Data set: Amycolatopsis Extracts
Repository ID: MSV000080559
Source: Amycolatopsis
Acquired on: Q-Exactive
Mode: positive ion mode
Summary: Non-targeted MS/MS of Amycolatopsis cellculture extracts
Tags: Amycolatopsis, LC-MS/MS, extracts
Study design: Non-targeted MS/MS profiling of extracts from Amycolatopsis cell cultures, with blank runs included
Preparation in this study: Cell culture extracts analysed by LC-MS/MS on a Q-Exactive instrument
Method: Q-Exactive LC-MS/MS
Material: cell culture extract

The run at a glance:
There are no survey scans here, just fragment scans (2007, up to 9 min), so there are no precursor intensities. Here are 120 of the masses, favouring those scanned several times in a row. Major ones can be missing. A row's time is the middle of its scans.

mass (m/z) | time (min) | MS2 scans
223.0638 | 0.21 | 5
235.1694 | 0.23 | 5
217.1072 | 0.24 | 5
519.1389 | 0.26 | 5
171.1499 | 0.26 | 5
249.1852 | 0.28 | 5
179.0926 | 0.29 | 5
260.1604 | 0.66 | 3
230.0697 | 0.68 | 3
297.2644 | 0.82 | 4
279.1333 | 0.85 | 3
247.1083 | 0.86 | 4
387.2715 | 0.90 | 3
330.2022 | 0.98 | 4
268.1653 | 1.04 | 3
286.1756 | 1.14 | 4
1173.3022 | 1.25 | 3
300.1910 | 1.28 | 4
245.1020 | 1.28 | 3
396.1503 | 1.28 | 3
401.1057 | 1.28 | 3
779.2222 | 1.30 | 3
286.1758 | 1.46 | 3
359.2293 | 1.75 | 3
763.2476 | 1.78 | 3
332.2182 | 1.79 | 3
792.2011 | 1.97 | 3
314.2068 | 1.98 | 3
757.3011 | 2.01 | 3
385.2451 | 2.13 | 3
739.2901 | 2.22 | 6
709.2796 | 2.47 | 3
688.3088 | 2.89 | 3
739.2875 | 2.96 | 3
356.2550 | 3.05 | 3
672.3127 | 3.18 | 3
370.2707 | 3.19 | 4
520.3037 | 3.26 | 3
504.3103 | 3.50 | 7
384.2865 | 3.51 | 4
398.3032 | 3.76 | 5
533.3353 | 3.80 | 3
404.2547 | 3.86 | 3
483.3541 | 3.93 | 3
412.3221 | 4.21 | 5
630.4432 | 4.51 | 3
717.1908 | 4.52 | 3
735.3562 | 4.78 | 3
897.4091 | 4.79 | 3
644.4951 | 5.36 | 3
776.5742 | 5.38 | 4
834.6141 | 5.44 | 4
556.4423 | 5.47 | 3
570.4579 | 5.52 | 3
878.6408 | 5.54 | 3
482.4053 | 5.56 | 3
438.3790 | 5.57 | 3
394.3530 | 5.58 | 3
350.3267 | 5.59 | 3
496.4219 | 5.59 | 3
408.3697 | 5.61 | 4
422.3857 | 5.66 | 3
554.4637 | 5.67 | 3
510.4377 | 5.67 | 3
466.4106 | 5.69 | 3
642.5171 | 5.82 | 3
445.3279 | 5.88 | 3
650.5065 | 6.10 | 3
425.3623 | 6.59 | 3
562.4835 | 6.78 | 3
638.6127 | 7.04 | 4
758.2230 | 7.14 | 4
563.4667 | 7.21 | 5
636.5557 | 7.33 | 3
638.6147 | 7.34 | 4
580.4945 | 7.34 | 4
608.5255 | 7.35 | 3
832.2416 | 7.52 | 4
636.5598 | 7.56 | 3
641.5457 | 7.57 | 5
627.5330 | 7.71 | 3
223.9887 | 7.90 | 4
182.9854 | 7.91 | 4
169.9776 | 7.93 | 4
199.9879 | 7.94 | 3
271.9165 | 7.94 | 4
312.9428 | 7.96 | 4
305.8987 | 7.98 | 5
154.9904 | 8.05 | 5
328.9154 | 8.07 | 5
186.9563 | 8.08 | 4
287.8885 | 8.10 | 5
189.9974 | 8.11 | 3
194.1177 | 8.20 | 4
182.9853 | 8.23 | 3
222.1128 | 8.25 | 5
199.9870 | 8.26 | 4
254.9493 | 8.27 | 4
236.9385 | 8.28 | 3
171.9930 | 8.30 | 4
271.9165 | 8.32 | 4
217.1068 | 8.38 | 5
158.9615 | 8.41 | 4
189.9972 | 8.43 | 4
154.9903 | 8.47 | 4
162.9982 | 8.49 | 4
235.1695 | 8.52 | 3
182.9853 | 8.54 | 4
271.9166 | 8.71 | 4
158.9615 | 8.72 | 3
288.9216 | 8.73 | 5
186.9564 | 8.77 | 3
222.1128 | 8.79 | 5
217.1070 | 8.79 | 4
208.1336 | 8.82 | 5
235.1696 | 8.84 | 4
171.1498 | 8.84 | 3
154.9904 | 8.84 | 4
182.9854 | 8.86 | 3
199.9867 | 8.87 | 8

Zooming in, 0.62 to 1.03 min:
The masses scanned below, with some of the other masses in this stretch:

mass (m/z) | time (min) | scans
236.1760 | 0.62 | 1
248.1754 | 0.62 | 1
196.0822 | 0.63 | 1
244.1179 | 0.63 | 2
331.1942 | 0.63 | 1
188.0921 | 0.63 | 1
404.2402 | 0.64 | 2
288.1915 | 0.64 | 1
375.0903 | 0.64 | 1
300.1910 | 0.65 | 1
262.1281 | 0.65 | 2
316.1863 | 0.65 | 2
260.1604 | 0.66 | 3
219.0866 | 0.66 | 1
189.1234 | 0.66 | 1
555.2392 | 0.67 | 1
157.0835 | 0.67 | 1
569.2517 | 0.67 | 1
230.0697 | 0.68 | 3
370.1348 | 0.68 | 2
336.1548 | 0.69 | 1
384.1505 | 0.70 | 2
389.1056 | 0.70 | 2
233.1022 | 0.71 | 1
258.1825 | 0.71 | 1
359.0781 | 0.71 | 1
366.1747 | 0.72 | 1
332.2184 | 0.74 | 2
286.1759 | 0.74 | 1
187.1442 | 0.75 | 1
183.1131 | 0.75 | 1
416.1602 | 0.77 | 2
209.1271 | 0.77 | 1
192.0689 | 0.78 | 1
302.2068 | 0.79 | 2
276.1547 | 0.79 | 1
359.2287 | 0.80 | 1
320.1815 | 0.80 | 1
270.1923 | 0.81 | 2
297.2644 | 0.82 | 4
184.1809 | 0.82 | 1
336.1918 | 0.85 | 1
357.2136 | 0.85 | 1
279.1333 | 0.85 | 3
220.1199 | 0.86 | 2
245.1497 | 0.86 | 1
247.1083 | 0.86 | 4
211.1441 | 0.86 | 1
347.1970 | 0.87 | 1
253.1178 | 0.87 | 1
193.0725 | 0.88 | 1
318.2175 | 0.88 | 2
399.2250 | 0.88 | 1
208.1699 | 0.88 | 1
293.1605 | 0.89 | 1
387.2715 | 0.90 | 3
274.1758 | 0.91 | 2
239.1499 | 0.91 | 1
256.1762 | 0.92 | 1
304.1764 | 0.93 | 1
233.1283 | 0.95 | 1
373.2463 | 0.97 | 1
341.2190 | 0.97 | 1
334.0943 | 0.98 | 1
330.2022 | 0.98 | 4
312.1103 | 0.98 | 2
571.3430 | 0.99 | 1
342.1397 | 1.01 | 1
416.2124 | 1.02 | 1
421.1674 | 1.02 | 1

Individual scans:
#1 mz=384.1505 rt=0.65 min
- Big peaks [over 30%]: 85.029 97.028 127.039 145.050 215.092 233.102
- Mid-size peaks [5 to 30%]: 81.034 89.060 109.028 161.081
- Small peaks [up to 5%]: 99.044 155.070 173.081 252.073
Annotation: Ion formula C14H26NO11+; adduct and structure open. (p = 0.95).
Annotated peaks:
81.034 C5H5O+
85.029 C4H5O2+
89.060 C4H9O2+
97.028 C5H5O2+
99.044 C5H7O2+
109.028 C6H5O2+
127.039 C6H7O3+
145.050 C6H9O4+
155.070 C8H11O3+
161.081 C7H13O4+
215.092 C10H15O5+
233.102 C10H17O6+

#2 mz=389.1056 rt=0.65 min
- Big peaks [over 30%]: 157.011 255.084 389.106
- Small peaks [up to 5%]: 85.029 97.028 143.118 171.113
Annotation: Ion formula C14H22NaO11+; adduct and structure open. This ion alone may not settle the call. (p = 0.93).
Annotated peaks:
85.029 C4H5O2+
97.028 C5H5O2+
157.011 C4H6NaO5+
255.084 C10H16NaO6+
389.106 C14H22NaO11+ (precursor)

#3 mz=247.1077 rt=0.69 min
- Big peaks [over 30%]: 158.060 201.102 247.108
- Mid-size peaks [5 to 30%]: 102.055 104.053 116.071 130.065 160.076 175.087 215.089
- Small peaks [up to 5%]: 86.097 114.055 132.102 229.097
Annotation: C13H15N2O3+; most likely C13H14N2O3 as [M+H]+. No structure assigned. (p = 0.90). Class: Carboxylic acids and derivatives.
Structure candidates for C13H14N2O3 [M+H]+, most likely first:
CC1NC(C(=O)O)CC12C(=O)Nc1ccccc12 (in silico), p=0.13
none of these, p=0.87
Annotated peaks:
102.055 C4H8NO2+
116.071 C5H10NO2+
130.065 C9H8N+
158.060 C10H8NO+
160.076 C10H10NO+
175.087 C10H11N2O+
201.102 C12H13N2O+
247.108 C13H15N2O3+ (precursor)

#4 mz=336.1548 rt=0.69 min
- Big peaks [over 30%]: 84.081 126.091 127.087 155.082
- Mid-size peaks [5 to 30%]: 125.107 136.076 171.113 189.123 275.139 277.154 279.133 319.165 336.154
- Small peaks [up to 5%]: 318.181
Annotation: C16H22N3O5+; most likely C16H21N3O5 as [M+H]+. No structure assigned. (p = 0.95).
Annotated peaks:
84.081 C5H10N+
125.107 C7H13N2+
126.091 C7H12NO+
127.087 C6H11N2O+
136.076 C8H10NO+
155.082 C7H11N2O2+
171.113 C8H15N2O2+
189.123 C8H17N2O3+
275.139 C15H19N2O3+
277.154 C15H21N2O3+
279.133 C14H19N2O4+
336.154 C16H22N3O5+ (precursor)

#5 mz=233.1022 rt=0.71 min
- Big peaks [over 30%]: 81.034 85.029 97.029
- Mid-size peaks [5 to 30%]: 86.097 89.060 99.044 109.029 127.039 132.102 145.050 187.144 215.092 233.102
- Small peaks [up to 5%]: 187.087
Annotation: Ion formula C10H17O6+; adduct and structure open. (p = 1.00).
Annotated peaks:
81.034 C5H5O+
85.029 C4H5O2+
89.060 C4H9O2+
97.029 C5H5O2+
99.044 C5H7O2+
109.029 C6H5O2+
127.039 C6H7O3+
145.050 C6H9O4+
215.092 C10H15O5+
233.102 C10H17O6+ (precursor)

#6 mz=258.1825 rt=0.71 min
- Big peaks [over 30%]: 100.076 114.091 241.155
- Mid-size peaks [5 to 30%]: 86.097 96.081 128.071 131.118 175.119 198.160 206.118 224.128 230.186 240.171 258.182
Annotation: C12H24N3O3+; most likely C12H23N3O3 as [M+H]+. No structure assigned. (p = 0.92).
Structure candidates for C12H23N3O3 [M+H]+, most likely first:
NC(=O)CCCCCNC(=O)CCCCC(N)=O (in silico), p=0.18
none of these, p=0.82
Annotated peaks:
86.097 C5H12N+
96.081 C6H10N+
100.076 C5H10NO+
114.091 C6H12NO+
128.071 C6H10NO2+
131.118 C6H15N2O+
198.160 C10H20N3O+
230.186 C11H24N3O2+
240.171 C12H22N3O2+
241.155 C12H21N2O3+
258.182 C12H24N3O3+ (precursor)

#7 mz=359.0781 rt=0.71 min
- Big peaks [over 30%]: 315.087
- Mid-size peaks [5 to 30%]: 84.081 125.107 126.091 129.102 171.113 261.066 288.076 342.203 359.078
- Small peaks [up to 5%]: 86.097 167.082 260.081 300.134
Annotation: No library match. No confident formula. Precursor loses CO2 to 315.087. By mass alone: 125.107 C7H13N2+, 84.081 C5H10N+.

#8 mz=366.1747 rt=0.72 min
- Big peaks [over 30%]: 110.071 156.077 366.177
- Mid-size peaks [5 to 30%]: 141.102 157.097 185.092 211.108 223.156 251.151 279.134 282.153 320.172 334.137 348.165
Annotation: C16H24N5O5+; most likely C16H23N5O5 as [M+H]+. No structure assigned. (p = 0.92). Class: Carboxylic acids and derivatives.
Annotated peaks:
110.071 C5H8N3+
141.102 C7H13N2O+
156.077 C6H10N3O2+
157.097 C7H13N2O2+
185.092 C8H13N2O3+
211.108 C10H15N2O3+
251.151 C12H19N4O2+
279.134 C14H19N2O4+
320.172 C15H22N5O3+
348.165 C16H22N5O4+
366.177 C16H24N5O5+ (precursor)

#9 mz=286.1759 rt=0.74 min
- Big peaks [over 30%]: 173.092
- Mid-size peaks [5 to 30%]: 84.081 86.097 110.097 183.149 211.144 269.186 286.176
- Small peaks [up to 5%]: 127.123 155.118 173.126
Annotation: C13H24N3O4+; most likely C13H23N3O4 as [M+H]+. No structure assigned. (p = 0.96). Class: Carboxylic acids and derivatives.
Annotated peaks:
84.081 C5H10N+
86.097 C5H12N+
110.097 C7H12N+
173.092 C7H13N2O3+
183.149 C10H19N2O+
211.144 C11H19N2O2+
286.176 C13H24N3O4+ (precursor)

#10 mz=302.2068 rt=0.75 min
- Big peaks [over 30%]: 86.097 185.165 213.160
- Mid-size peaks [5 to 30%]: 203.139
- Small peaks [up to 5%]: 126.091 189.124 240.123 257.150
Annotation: C14H28N3O4+; most likely C14H27N3O4 as [M+H]+. No structure assigned. (p = 0.98). Class: Polypeptides.
Annotated peaks:
86.097 C5H12N+
185.165 C10H21N2O+
203.139 C9H19N2O3+
213.160 C11H21N2O2+

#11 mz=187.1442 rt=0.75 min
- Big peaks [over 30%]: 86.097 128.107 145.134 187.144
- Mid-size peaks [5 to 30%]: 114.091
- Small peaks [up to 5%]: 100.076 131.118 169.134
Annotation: N-(5-acetamidopentyl)acetamide, CC(=O)NCCCCCNC(C)=O; C9H18N2O2, [M+H]+. No standard was run. (p = 1.00). Class: Carboxylic acids and derivatives.
Structure candidates for C9H18N2O2 [M+H]+, most likely first:
N-(5-acetamidopentyl)acetamide, CC(=O)NCCCCCNC(C)=O, p=1.00
none of these, p=0.00
Annotated peaks:
86.097 C5H12N+
114.091 C6H12NO+ (*CCCCNC(C)=O)
128.107 C7H14NO+ (*CCCCCNC(C)=O)
131.118 C6H15N2O+
145.134 C7H17N2O+
187.144 C9H19N2O2+ (precursor)

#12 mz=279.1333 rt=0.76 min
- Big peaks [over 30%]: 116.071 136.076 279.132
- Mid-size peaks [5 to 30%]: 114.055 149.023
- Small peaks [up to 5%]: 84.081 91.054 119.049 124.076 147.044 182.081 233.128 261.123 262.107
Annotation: Formula C14H18N2O4, ion [M+H]+. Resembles tyrosyl-proline (NC(Cc1ccc(O)cc1)C(=O)N1CCCC1C(=O)O) but not peak for peak; possibly an isomer. Belongs to Organic acids and derivatives > Carboxylic acids and derivatives.
Annotated peaks:
91.054 C7H7+
114.055 C5H8NO2+
116.071 C5H10NO2+
119.049 C8H7O+
136.076 C8H10NO+
147.044 C9H7O2+
149.023 C8H5O3+
262.107 C14H16NO4+
279.132 C14H19N2O4+ (precursor)

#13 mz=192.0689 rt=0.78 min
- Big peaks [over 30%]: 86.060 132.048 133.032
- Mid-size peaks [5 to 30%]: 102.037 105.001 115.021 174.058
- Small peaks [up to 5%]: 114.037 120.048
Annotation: [M+H]+ of C7H13NO3S, probably 3-(2-acetamidoethylsulfanyl)propanoic acid, CC(=O)NCCSCCC(=O)O. (p = 0.73). Class: Carboxylic acids and derivatives.
Structure candidates for C7H13NO3S [M+H]+, most likely first:
3-(2-acetamidoethylsulfanyl)propanoic acid, CC(=O)NCCSCCC(=O)O, p=0.73
none of these, p=0.27
Annotated peaks:
86.060 C4H8NO+ (*CCNC(C)=O)
102.037 C4H8NS+
105.001 C3H5O2S+
115.021 C5H7OS+
132.048 C5H10NOS+ (*CSCCNC(C)=O)
133.032 C5H9O2S+ (*CCSCCC(=O)O)
174.058 C7H12NO2S+

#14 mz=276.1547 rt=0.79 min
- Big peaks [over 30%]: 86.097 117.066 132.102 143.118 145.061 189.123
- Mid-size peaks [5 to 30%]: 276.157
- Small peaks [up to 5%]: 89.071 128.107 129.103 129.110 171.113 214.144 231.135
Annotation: C11H22N3O5+; most likely C11H21N3O5 as [M+H]+. No structure assigned. (p = 0.97). Class: Carboxylic acids and derivatives.
Structure candidates for C11H21N3O5 [M+H]+, most likely first:
Ser-Gly-Leu, CC(C)CC(NC(=O)CNC(=O)C(N)CO)C(=O)O, p=0.45
Ser-Gly-Ile, CCC(C)C(NC(=O)CNC(=O)C(N)CO)C(=O)O, p=0.05
none of these, p=0.50
Annotated peaks:
86.097 C5H12N+
117.066 C4H9N2O2+
132.102 C6H14NO2+
143.118 C7H15N2O+
145.061 C5H9N2O3+
171.113 C8H15N2O2+
189.123 C8H17N2O3+
276.157 C11H22N3O5+ (precursor)

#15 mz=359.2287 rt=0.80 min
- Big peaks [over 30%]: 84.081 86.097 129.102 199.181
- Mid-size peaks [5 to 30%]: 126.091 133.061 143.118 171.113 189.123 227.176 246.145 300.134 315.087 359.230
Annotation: C16H31N4O5+; most likely C16H30N4O5 as [M+H]+. No structure assigned. (p = 0.96). Class: Polypeptides.
Annotated peaks:
84.081 C5H10N+
86.097 C5H12N+
126.091 C7H12NO+
129.102 C6H13N2O+
133.061 C4H9N2O3+
143.118 C7H15N2O+
171.113 C8H15N2O2+
189.123 C8H17N2O3+
199.181 C11H23N2O+
227.176 C12H23N2O2+
246.145 C10H20N3O4+
359.230 C16H31N4O5+ (precursor)

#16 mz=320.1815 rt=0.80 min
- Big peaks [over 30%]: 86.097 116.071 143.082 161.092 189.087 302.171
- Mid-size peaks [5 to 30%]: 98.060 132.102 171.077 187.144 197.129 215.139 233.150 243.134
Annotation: C13H26N3O6+; most likely C13H25N3O6 as [M+H]+. No structure assigned. (p = 0.99). Class: Carboxylic acids and derivatives.
Annotated peaks:
86.097 C5H12N+
98.060 C5H8NO+
116.071 C5H10NO2+
132.102 C6H14NO2+
143.082 C6H11N2O2+
161.092 C6H13N2O3+
171.077 C7H11N2O3+
187.144 C9H19N2O2+
189.087 C7H13N2O4+
197.129 C10H17N2O2+
215.139 C10H19N2O3+
233.150 C10H21N2O4+
243.134 C11H19N2O4+
302.171 C13H24N3O5+

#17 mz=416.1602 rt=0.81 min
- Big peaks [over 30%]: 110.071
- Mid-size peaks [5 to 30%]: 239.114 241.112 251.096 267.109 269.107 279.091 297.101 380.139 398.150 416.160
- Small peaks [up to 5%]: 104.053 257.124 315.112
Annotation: C16H26N5O6S+; most likely C16H25N5O6S as [M+H]+. No structure assigned. (p = 0.99). Class: Polypeptides.
Annotated peaks:
110.071 C5H8N3+
239.114 C10H15N4O3+
267.109 C11H15N4O4+
297.101 C12H17N4O3S+
315.112 C12H19N4O4S+
380.139 C16H22N5O4S+
398.150 C16H24N5O5S+
416.160 C16H26N5O6S+ (precursor)

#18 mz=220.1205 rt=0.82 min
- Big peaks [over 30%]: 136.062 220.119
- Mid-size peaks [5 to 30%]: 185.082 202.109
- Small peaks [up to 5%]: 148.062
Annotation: Putatively Zeatin (C10H13N5O, [M+H]+): CC(=CCNc1ncnc2nc[nH]c12)CO A positional isomer or stereoisomer could give the same spectrum. (Imidazopyrimidines).
Annotated peaks:
136.062 C5H6N5+ protonated adenine
148.062 C6H6N5+ (*CNc1ncnc2nc[nH]c12)
185.082 C10H9N4+
202.109 C10H12N5+
220.119 C10H14N5O+ (precursor)

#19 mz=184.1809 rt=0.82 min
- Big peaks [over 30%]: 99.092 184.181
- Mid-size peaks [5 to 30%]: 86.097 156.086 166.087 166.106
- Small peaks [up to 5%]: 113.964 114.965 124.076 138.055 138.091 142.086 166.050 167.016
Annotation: C10H22N3+; most likely C10H21N3 as [M+H]+. No structure assigned. (p = 0.84).
Annotated peaks:
86.097 C5H12N+
99.092 C5H11N2+
184.181 C10H22N3+ (precursor)

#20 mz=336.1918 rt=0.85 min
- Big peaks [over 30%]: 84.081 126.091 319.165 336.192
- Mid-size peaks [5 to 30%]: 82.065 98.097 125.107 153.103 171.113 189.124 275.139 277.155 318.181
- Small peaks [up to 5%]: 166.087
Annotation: C17H26N3O4+; most likely C17H25N3O4 as [M+H]+. No structure assigned. (p = 0.99). Class: Carboxylic acids and derivatives.
Annotated peaks:
82.065 C5H8N+
84.081 C5H10N+
98.097 C6H12N+
125.107 C7H13N2+
126.091 C7H12NO+
153.103 C8H13N2O+
166.087 C9H12NO2+
171.113 C8H15N2O2+
189.124 C8H17N2O3+
275.139 C15H19N2O3+
277.155 C15H21N2O3+
318.181 C17H24N3O3+
319.165 C17H23N2O4+
336.192 C17H26N3O4+ (precursor)

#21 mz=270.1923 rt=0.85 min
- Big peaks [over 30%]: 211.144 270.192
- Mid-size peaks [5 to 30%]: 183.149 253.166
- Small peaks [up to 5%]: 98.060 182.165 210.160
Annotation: Ion formula C12H24N5O2+; adduct and structure open. (p = 1.00). Class: Carboxylic acids and derivatives.
Annotated peaks:
98.060 C5H8NO+
183.149 C10H19N2O+
211.144 C11H19N2O2+
253.166 C12H21N4O2+
270.192 C12H24N5O2+ (precursor)

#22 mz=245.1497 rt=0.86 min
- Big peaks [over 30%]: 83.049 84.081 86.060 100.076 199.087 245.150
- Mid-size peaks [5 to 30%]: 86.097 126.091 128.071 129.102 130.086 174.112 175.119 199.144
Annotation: C11H21N2O4+; most likely C11H20N2O4 as [M+H]+. No structure assigned. (p = 0.95).
Structure candidates for C11H20N2O4 [M+H]+, most likely first:
hydroxyprolyl-l-leucine, CC(C)CC(NC(=O)C1CC(O)CN1)C(=O)O, p=0.07
Hydroxyprolyl-Isoleucine, CCC(C)C(NC(=O)C1CC(O)CN1)C(=O)O, p=0.06
none of these, p=0.87
Annotated peaks:
83.049 C5H7O+
84.081 C5H10N+
86.060 C4H8NO+
86.097 C5H12N+
100.076 C5H10NO+
126.091 C7H12NO+
128.071 C6H10NO2+
129.102 C6H13N2O+
130.086 C6H12NO2+
174.112 C8H16NO3+
199.144 C10H19N2O2+
245.150 C11H21N2O4+ (precursor)

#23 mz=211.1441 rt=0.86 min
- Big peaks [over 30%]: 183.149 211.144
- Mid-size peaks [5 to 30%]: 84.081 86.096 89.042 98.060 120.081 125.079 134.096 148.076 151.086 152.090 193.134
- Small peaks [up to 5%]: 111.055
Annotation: Ion formula C11H19N2O2+; adduct and structure open. (p = 1.00). Class: Carboxylic acids and derivatives.
Annotated peaks:
84.081 C5H10N+
86.096 C5H12N+
98.060 C5H8NO+
111.055 C5H7N2O+
120.081 C8H10N+
134.096 C9H12N+
148.076 C9H10NO+
151.086 C8H11N2O+
183.149 C10H19N2O+
193.134 C11H17N2O+
211.144 C11H19N2O2+ (precursor)

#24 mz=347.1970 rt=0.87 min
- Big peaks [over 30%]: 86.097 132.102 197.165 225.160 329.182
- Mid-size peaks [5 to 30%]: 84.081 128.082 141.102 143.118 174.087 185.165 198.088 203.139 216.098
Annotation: C19H27N2O4+; most likely C19H26N2O4 as [M+H]+. No structure assigned. (p = 0.82).
Annotated peaks:
84.081 C5H10N+
86.097 C5H12N+
132.102 C6H14NO2+
141.102 C7H13N2O+
143.118 C7H15N2O+
185.165 C10H21N2O+
197.165 C11H21N2O+
203.139 C9H19N2O3+
225.160 C12H21N2O2+

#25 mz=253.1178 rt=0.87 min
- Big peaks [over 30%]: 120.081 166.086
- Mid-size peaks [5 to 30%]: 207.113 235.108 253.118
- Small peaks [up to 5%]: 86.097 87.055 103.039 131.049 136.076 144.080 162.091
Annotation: Formula C12H16N2O4, ion [M+H]+. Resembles Ser-phe (NC(CO)C(=O)NC(Cc1ccccc1)C(=O)O) but not peak for peak; possibly an isomer. Class: Organic acids and derivatives / Carboxylic acids and derivatives.
Annotated peaks:
86.097 C5H12N+
87.055 C3H7N2O+
120.081 C8H10N+
131.049 C9H7O+
136.076 C8H10NO+
144.080 C10H10N+
162.091 C10H12NO+
166.086 C9H12NO2+
207.113 C11H15N2O2+
235.108 C12H15N2O3+
253.118 C12H17N2O4+ (precursor)

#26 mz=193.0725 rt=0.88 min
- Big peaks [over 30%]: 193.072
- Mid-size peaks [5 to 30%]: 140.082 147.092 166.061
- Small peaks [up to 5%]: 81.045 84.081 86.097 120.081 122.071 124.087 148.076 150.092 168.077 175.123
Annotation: Ion formula C8H9N4O2+; adduct and structure open.

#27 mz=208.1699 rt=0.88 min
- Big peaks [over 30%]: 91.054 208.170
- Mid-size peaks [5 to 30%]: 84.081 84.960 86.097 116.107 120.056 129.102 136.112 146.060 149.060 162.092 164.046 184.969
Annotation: Best ion formula, uncertain: C13H22NO+.

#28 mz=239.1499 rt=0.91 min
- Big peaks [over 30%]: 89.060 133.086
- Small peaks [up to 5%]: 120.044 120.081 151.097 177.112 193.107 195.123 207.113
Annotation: Ion formula C10H23O6+; adduct and structure open. (p = 1.00). Class: Organooxygen compounds. May be an in-source fragment.
Annotated peaks:
89.060 C4H9O2+
133.086 C6H13O3+
177.112 C8H17O4+

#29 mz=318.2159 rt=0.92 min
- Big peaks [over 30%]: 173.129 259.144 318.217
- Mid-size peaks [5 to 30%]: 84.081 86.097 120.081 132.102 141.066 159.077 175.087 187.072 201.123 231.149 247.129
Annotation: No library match. No confident formula. By mass alone: 141.066 C6H9N2O2+, 120.081 C8H10N+, 86.097 C5H12N+, 84.081 C5H10N+.

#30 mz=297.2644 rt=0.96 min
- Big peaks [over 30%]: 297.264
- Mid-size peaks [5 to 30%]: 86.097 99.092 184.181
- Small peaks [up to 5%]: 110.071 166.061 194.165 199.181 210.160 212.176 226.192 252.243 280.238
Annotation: C16H33N4O+; most likely C16H32N4O as [M+H]+. No structure assigned. (p = 0.73). Class: Carboxylic acids and derivatives.
Annotated peaks:
86.097 C5H12N+
99.092 C5H11N2+
110.071 C5H8N3+
184.181 C10H22N3+
194.165 C11H20N3+
199.181 C11H23N2O+
210.160 C11H20N3O+
212.176 C11H22N3O+
226.192 C12H24N3O+
252.243 C15H30N3+
280.238 C16H30N3O+
297.264 C16H33N4O+ (precursor)

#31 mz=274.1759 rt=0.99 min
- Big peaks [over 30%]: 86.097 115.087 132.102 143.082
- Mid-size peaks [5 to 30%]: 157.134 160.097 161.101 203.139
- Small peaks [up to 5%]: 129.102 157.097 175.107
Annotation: C12H24N3O4+; most likely C12H23N3O4 as [M+H]+. No structure assigned. (p = 1.00).
Structure candidates for C12H23N3O4 [M+H]+, most likely first:
Ala-Ala-Leu, CC(C)CC(NC(=O)C(C)NC(=O)C(C)N)C(=O)O, p=0.19
Ala-Ala-Ile, CCC(C)C(NC(=O)C(C)NC(=O)C(C)N)C(=O)O, p=0.14
none of these, p=0.67
Annotated peaks:
86.097 C5H12N+
115.087 C5H11N2O+
129.102 C6H13N2O+
132.102 C6H14NO2+
143.082 C6H11N2O2+
157.134 C8H17N2O+
160.097 C7H14NO3+
203.139 C9H19N2O3+

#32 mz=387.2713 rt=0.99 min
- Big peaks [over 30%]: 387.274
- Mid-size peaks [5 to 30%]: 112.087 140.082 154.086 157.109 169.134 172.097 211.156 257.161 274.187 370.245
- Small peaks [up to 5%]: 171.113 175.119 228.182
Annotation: C17H35N6O4+; most likely C17H34N6O4 as [M+H]+. No structure assigned. (p = 0.94). Class: Polypeptides.
Annotated peaks:
112.087 C5H10N3+
140.082 C6H10N3O+
154.086 C8H12NO2+
157.109 C6H13N4O+
169.134 C9H17N2O+
171.113 C8H15N2O2+
172.097 C8H14NO3+
175.119 C6H15N4O2+
211.156 C10H19N4O+
228.182 C10H22N5O+
257.161 C11H21N4O3+
274.187 C11H24N5O3+
370.245 C17H32N5O4+
387.274 C17H35N6O4+ (precursor)

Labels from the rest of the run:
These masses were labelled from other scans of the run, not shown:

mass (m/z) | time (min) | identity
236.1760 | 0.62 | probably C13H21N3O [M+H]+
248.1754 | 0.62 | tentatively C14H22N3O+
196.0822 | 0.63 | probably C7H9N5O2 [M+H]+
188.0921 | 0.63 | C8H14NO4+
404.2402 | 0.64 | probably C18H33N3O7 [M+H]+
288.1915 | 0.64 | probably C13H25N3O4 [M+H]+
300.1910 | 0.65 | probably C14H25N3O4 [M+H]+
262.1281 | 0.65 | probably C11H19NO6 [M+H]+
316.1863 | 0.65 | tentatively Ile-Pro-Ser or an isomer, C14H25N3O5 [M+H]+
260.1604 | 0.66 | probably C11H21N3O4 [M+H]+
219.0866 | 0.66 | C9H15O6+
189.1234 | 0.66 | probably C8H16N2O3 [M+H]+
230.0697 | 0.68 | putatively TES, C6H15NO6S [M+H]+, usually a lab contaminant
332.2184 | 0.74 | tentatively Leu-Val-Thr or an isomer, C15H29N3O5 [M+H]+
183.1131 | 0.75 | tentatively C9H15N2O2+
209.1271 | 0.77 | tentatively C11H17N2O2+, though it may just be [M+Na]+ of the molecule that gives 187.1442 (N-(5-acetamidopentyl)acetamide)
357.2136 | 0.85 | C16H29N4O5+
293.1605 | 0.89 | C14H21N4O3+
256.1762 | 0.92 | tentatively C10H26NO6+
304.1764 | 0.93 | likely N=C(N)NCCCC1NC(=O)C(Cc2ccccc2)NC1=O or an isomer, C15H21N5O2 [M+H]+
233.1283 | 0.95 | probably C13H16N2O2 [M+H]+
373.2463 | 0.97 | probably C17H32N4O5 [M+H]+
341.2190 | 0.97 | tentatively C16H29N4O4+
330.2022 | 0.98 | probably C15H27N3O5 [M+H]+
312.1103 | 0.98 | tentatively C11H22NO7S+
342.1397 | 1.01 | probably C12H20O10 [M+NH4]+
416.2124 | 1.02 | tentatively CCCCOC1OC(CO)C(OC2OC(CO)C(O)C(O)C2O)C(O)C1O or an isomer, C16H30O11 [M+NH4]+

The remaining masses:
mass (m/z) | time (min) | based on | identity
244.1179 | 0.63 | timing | probably [M+H-H2O]+ of the molecule that gives 262.1281 (C11H19NO6)
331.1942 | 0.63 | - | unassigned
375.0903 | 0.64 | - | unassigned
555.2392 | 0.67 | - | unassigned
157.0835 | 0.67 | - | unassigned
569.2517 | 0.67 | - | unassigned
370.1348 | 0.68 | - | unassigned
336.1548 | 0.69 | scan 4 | probably C16H21N3O5 [M+H]+
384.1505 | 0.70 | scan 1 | C14H26NO11+
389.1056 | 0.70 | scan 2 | probably C14H22NaO11+
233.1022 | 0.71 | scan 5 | C10H17O6+
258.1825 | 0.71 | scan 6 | probably C12H23N3O3 [M+H]+
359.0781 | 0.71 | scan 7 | unassigned
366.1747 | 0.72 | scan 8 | probably C16H23N5O5 [M+H]+
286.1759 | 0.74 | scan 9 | probably C13H23N3O4 [M+H]+
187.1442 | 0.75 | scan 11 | N-(5-acetamidopentyl)acetamide, C9H18N2O2 [M+H]+
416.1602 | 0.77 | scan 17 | probably C16H25N5O6S [M+H]+
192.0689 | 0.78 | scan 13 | likely 3-(2-acetamidoethylsulfanyl)propanoic acid, C7H13NO3S [M+H]+
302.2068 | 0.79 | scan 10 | probably C14H27N3O4 [M+H]+
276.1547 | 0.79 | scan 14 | probably C11H21N3O5 [M+H]+
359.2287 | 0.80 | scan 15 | probably C16H30N4O5 [M+H]+
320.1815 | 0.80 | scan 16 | probably C13H25N3O6 [M+H]+
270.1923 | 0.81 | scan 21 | C12H24N5O2+
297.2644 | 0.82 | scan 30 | probably C16H32N4O [M+H]+
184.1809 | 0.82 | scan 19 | probably C10H21N3 [M+H]+
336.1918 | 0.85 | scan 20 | probably C17H25N3O4 [M+H]+
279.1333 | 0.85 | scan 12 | tentatively tyrosyl-proline or an isomer, C14H18N2O4 [M+H]+
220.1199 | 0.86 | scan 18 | putatively Zeatin, C10H13N5O [M+H]+
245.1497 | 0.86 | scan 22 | probably C11H20N2O4 [M+H]+
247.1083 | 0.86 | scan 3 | probably C13H14N2O3 [M+H]+
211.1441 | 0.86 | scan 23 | C11H19N2O2+
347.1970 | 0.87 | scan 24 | probably C19H26N2O4 [M+H]+
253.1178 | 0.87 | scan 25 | tentatively Ser-phe or an isomer, C12H16N2O4 [M+H]+
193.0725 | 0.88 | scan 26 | probably C8H9N4O2+
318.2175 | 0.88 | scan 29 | unassigned
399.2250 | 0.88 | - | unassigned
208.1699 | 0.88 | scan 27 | tentatively C13H22NO+
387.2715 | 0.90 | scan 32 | probably C17H34N6O4 [M+H]+
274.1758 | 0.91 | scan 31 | probably C12H23N3O4 [M+H]+
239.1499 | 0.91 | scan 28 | C10H23O6+
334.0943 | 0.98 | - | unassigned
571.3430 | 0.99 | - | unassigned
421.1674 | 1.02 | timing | probably [M+Na]+ of the molecule that gives 416.2124 (tentatively CCCCOC1OC(CO)C(OC2OC(CO)C(O)C(O)C2O)C(O)C1O or an isomer)

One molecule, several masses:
- At 0.65 min, 2 masses probably come from one molecule, C11H19NO6: 262.1281 [M+H]+ and 244.1179 [M+H-H2O]+.
- At 1.02 min, 2 masses probably come from one molecule, tentatively CCCCOC1OC(CO)C(OC2OC(CO)C(O)C(O)C2O)C(O)C1O or an isomer (C16H30O11): 416.2124 [M+NH4]+ and 421.1674 [M+Na]+.